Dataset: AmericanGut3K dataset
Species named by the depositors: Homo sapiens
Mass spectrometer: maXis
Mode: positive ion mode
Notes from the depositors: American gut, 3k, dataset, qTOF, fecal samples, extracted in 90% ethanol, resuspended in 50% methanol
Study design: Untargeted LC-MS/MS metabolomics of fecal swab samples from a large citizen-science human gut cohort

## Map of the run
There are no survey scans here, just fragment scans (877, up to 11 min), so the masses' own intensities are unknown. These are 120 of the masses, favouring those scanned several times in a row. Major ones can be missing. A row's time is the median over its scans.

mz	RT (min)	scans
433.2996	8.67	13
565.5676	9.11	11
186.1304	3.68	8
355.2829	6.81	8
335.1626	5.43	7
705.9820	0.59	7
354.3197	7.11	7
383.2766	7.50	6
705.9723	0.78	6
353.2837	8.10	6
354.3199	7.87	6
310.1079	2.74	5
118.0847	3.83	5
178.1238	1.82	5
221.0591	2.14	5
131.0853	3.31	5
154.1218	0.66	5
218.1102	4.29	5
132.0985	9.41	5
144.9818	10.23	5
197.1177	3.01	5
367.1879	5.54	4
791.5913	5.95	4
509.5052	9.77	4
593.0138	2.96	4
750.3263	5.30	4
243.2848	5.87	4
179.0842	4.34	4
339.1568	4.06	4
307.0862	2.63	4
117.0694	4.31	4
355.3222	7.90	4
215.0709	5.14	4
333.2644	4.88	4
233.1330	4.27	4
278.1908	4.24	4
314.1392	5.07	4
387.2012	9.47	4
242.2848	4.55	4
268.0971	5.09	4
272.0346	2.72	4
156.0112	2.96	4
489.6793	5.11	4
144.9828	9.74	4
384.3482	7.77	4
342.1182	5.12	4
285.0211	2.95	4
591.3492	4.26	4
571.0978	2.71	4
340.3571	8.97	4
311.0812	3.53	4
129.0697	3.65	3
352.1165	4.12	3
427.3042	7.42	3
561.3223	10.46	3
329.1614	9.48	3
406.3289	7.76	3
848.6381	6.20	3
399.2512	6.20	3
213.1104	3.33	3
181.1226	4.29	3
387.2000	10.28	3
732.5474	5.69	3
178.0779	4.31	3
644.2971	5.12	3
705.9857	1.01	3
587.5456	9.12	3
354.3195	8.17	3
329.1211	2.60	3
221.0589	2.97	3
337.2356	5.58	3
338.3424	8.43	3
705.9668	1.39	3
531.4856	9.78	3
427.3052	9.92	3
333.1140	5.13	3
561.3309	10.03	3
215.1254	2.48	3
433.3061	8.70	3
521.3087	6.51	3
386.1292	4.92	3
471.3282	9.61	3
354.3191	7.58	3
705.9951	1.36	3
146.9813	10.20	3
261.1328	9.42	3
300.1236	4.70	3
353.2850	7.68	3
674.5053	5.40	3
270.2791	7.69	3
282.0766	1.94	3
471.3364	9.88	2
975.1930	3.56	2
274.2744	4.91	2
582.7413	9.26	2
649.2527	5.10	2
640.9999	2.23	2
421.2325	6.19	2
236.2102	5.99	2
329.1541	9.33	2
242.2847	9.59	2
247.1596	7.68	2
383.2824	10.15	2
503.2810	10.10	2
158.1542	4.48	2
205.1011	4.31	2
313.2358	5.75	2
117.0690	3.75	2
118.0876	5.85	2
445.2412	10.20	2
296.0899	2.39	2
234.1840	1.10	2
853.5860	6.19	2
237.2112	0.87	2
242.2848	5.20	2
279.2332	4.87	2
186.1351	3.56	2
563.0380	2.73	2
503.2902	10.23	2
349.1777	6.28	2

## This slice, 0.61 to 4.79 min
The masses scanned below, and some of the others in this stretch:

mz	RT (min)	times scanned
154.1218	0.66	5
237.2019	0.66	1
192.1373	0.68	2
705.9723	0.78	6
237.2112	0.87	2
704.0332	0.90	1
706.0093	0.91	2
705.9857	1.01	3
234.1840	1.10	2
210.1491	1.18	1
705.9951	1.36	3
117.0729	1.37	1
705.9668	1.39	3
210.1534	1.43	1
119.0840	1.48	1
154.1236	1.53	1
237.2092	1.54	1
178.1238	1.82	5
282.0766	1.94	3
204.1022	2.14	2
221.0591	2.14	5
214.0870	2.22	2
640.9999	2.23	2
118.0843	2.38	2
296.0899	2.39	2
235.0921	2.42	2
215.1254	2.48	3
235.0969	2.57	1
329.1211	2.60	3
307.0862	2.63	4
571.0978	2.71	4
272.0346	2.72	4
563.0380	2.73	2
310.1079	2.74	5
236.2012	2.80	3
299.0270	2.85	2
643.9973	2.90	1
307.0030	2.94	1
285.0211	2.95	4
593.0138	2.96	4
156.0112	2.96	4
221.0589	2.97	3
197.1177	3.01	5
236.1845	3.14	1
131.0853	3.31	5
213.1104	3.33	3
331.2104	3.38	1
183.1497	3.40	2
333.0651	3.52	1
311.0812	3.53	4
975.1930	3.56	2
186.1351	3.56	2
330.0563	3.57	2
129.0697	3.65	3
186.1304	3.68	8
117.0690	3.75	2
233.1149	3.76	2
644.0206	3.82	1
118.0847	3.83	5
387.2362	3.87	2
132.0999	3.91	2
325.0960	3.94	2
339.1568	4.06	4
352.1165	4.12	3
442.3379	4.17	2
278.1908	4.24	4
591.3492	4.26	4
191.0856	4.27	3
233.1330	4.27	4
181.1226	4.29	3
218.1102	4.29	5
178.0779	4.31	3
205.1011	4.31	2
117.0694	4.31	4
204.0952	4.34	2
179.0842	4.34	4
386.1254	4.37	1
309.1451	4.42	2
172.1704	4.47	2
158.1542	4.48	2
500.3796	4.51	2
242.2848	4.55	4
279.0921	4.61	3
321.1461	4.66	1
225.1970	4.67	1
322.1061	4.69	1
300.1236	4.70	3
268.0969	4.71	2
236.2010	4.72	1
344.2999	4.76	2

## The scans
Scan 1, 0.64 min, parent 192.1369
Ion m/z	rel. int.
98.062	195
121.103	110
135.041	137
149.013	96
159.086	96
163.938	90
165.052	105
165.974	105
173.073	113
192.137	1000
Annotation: Best ion formula, uncertain: C12H18NO+. This scan alone may not settle the call.

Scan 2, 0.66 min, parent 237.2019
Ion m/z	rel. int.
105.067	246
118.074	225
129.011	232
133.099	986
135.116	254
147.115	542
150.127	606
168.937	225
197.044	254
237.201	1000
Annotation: No confident formula. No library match.

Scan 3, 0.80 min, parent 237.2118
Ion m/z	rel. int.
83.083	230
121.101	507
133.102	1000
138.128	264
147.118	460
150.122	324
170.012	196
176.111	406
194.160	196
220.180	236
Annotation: No confident formula. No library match.

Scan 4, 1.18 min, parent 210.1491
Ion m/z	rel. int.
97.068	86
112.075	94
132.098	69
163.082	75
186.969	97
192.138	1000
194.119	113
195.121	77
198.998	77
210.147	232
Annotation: C12H20NO2+; most likely C12H19NO2 as [M+H]+. No structure assigned. Estimated probability 0.79.
Peak formulas, by exact mass: 210.147: C12H20NO2+ precursor; 192.138: C12H18NO+ (loss of H2O); 112.075: C6H10NO+ (loss of C6H10O)

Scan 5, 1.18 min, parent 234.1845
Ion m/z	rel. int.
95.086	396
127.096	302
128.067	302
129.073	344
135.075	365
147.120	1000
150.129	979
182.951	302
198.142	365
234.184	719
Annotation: Best ion formula, uncertain: C15H24NO+. Much of the strong signal is not assigned to this ion.

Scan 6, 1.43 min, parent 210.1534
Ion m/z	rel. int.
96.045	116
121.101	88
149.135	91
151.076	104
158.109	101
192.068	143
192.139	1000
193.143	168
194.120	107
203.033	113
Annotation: No confident formula. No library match.

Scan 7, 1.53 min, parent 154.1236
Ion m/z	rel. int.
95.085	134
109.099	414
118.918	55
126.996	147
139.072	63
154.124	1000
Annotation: Best ion formula, uncertain: C9H16NO+. This scan alone may not settle the call.

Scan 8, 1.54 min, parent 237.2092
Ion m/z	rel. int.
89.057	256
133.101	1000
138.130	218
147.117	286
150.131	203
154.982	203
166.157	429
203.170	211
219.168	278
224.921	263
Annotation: No confident formula. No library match.

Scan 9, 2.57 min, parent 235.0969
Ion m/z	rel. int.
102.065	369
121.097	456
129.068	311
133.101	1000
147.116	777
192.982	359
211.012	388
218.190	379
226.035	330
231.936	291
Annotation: Best ion formula, uncertain: C13H15O4+. This ion alone may not settle the call. Much of the strong signal is not assigned to this ion.

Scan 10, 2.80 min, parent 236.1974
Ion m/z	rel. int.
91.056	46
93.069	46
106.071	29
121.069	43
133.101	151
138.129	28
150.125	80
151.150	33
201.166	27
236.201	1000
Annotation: No confident formula. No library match.

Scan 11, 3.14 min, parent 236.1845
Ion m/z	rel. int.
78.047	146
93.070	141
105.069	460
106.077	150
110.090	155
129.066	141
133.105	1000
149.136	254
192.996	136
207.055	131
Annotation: No confident formula. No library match.

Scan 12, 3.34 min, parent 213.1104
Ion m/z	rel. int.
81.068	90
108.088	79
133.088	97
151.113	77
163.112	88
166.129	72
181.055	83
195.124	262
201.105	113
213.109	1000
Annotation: Precursor loses C5H8O4 to 81.068. Small ions: 163.112 C11H15O+. No confident formula. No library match.

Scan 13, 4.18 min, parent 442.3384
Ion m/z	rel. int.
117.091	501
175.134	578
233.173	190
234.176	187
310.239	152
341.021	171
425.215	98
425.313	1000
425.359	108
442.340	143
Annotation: Best ion formula, uncertain: C21H48NO8+. Estimated probability 0.58.
Peak formulas, by exact mass: 442.340: C21H48NO8+ precursor; 425.313: C21H45O8+ (loss of NH3); 310.239: C18H32NO3+; 233.173: C12H25O4+; 175.134: C12H17N+•; 117.091: C6H13O2+

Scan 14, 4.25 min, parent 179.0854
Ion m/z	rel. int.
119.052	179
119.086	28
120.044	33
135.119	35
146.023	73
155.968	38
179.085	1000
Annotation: Best ion formula, uncertain: C14H11+. This scan alone may not settle the call.

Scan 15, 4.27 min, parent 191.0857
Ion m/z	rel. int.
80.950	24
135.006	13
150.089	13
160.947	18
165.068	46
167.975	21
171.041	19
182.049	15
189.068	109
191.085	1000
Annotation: Best ion formula, uncertain: C15H11+.

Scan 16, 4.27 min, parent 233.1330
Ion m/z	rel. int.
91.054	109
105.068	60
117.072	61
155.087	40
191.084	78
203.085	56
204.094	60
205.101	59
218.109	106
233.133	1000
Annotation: Ion formula C18H17+; adduct and structure open. Estimated probability 0.98. Class: Dibenzocycloheptenes. This scan alone may not settle the call.
Peak formulas, by exact mass: 233.133: C18H17+ precursor; 218.109: C17H14+•; 205.101: C16H13+ (loss of C2H4); 204.094: C16H12+•; 203.085: C16H11+ (loss of C2H6); 91.054: C7H7+ (loss of C11H10)

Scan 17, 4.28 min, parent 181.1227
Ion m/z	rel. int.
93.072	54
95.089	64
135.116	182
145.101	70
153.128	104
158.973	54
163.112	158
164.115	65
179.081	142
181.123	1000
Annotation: C11H17O2+; most likely C11H16O2 as [M+H]+. No structure assigned.

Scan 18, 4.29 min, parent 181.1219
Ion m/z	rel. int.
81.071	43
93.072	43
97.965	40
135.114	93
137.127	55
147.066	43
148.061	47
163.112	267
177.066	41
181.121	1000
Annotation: C11H17O2+; most likely C11H16O2 as [M+H]+. No structure assigned.

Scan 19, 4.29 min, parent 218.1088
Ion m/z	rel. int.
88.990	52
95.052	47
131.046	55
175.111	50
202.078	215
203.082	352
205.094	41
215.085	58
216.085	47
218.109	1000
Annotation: Likely metal adduct ion. Estimated probability 0.51.

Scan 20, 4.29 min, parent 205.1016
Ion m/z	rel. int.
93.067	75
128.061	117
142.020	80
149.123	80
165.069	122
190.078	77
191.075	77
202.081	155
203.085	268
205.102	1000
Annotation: Best ion formula, uncertain: C16H13+.

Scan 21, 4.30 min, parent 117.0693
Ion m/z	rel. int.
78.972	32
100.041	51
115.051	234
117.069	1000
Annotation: Best ion formula, uncertain: C9H9+.

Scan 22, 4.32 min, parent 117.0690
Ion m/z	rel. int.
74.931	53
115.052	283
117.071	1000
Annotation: Best ion formula, uncertain: C9H9+. This scan alone may not settle the call.

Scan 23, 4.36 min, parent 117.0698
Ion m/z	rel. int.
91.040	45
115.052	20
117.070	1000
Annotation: Ion formula C9H9+; adduct and structure open. This scan alone may not settle the call.

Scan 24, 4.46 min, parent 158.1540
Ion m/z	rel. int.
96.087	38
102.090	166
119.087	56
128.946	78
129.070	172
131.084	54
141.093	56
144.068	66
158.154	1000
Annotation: Best ion formula, uncertain: C9H20NO+.

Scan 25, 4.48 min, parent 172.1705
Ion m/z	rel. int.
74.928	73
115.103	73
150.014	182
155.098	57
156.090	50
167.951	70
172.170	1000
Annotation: Best ion formula, uncertain: C10H22NO+. This scan alone may not settle the call.

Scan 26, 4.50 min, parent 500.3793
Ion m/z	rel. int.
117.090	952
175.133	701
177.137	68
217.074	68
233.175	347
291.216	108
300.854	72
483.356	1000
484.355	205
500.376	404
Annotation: Best ion formula, uncertain: C24H54NO9+. This scan alone may not settle the call. Estimated probability 0.73.
Peak formulas, by exact mass: 500.376: C24H54NO9+ precursor; 233.175: C12H25O4+; 175.133: C9H19O3+; 117.090: C6H13O2+

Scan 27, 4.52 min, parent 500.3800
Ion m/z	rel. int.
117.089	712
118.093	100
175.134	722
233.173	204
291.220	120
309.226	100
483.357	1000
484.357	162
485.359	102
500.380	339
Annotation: Best ion formula, uncertain: C24H54NO9+. This scan alone may not settle the call.

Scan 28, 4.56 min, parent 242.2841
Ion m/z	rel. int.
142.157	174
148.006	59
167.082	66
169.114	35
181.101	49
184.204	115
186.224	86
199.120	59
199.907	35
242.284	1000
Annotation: Ion formula C16H36N+; adduct and structure open.

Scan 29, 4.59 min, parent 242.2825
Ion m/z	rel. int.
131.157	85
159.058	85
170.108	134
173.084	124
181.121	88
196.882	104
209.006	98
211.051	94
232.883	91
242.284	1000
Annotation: Ion formula C16H36N+; adduct and structure open. This scan alone may not settle the call.

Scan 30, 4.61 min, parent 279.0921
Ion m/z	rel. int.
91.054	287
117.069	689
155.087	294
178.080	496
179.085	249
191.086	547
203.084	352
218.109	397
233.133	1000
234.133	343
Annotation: Best ion formula, uncertain: C18H16OP+. This scan alone may not settle the call.

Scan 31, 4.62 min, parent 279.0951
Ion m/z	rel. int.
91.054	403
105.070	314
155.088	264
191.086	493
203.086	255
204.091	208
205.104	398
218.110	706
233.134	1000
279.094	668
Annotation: Small ions: 91.054 C7H7+. No confident formula. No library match.

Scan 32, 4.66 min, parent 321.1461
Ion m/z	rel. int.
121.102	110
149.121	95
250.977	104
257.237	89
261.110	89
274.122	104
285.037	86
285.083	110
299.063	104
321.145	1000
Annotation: Best ion formula, uncertain: C19H22NaO3+. This ion alone may not settle the call.

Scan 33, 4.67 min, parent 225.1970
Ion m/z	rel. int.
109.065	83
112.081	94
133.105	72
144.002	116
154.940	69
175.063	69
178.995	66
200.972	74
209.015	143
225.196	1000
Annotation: Best ion formula, uncertain: C13H25N2O+. This scan alone may not settle the call.

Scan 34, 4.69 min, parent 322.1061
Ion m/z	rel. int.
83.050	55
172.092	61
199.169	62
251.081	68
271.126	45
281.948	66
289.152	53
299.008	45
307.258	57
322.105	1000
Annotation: Ion formula C17H17NNaO4+; adduct and structure open. This ion alone may not settle the call.

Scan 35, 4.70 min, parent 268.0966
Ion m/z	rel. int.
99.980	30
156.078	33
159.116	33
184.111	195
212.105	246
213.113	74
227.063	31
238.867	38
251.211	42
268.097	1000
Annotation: Best ion formula, uncertain: C16H14NO3+. This scan alone may not settle the call.

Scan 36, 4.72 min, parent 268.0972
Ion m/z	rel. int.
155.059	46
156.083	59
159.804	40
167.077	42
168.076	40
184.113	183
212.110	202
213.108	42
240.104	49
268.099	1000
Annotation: No confident formula. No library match.

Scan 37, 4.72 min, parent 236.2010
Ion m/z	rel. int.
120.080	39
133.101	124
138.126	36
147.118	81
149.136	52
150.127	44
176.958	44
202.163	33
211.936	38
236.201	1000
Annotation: Ion formula C15H26NO+; adduct and structure open.

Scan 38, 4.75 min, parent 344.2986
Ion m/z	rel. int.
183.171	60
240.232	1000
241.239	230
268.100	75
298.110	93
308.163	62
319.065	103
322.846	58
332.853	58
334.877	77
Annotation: Best ion formula, uncertain: C19H39N2O3+. What was isolated is the M+1 isotope of that ion. Estimated probability 0.87.

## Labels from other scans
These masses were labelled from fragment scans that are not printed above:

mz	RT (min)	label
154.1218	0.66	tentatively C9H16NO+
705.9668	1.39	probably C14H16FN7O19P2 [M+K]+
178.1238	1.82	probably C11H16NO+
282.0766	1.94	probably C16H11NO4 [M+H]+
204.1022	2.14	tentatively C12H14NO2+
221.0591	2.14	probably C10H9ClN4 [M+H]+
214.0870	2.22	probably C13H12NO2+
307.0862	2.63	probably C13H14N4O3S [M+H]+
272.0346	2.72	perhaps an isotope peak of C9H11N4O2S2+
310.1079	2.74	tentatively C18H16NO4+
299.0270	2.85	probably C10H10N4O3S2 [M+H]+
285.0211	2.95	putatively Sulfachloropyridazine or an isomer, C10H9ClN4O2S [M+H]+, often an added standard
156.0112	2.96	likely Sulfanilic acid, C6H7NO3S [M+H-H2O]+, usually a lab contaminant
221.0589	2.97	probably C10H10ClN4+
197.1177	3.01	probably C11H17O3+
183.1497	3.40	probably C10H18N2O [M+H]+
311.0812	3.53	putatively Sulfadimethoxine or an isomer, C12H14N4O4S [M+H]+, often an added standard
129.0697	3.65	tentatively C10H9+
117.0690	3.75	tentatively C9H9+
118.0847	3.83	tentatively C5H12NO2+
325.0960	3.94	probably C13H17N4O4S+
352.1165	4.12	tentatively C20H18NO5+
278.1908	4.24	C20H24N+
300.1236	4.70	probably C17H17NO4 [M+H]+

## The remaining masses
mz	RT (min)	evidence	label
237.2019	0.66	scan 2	unlabelled
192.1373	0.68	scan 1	tentatively C12H18NO+
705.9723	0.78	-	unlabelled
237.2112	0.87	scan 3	unlabelled
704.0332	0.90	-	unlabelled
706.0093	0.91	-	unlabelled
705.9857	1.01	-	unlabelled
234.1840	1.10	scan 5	tentatively C15H24NO+ (the spectrum may be mixed)
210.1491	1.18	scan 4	probably C12H19NO2 [M+H]+
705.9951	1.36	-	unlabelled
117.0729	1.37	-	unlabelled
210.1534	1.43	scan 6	unlabelled
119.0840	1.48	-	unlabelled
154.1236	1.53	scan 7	tentatively C9H16NO+
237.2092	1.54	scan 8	unlabelled
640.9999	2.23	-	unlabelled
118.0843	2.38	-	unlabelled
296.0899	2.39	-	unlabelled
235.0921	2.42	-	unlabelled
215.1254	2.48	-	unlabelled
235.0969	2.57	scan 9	tentatively C13H15O4+ (the spectrum may be mixed)
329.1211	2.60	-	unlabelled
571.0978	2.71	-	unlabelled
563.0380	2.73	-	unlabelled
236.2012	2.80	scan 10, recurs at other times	unlabelled (perhaps background, or a peak's tail)
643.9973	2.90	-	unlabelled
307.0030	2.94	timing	probably [M+Na]+ of the molecule that gives 285.0211 (putatively Sulfachloropyridazine or an isomer), often an added standard
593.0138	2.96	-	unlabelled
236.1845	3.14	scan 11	unlabelled
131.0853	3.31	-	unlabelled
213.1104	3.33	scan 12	unlabelled
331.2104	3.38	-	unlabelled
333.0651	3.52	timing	probably [M+Na]+ of the molecule that gives 311.0812 (putatively Sulfadimethoxine or an isomer), often an added standard
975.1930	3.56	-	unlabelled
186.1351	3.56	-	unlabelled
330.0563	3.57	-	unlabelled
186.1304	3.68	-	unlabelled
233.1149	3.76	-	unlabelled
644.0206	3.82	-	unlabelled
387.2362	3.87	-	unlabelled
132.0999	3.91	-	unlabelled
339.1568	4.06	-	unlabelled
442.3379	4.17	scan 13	tentatively C21H48NO8+
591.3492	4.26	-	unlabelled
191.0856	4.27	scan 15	tentatively C15H11+
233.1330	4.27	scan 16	probably C18H17+
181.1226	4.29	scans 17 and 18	probably C11H16O2 [M+H]+
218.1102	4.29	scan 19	probably a metal adduct ion
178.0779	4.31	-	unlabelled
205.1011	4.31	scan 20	tentatively C16H13+
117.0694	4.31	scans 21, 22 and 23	tentatively C9H9+
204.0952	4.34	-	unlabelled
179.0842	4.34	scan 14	tentatively C14H11+
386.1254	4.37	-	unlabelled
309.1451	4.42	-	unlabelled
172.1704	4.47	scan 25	tentatively C10H22NO+
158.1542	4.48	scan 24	tentatively C9H20NO+
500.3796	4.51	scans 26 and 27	tentatively C24H54NO9+
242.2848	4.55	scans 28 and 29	probably C16H36N+
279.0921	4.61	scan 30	tentatively C18H16OP+
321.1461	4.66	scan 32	tentatively C19H22NaO3+
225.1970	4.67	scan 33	tentatively C13H25N2O+
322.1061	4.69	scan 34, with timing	probably [M+Na]+ of the molecule that gives 300.1236 (C17H17NO4)
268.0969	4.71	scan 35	tentatively C16H14NO3+
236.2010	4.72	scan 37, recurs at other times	probably C15H26NO+ (perhaps background, or a peak's tail)
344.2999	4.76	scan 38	perhaps an isotope peak of C19H39N2O3+

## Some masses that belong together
- At 2.95 min, 2 masses probably come from one molecule, putatively Sulfachloropyridazine or an isomer (C10H9ClN4O2S), often an added standard: 285.0211 [M+H]+ and 307.0030 [M+Na]+.
- At 3.53 min, 2 masses probably come from one molecule, putatively Sulfadimethoxine or an isomer (C12H14N4O4S), often an added standard: 311.0812 [M+H]+ and 333.0651 [M+Na]+.
- At 4.70 min, 2 masses probably come from one molecule, C17H17NO4: 300.1236 [M+H]+ and 322.1061 [M+Na]+.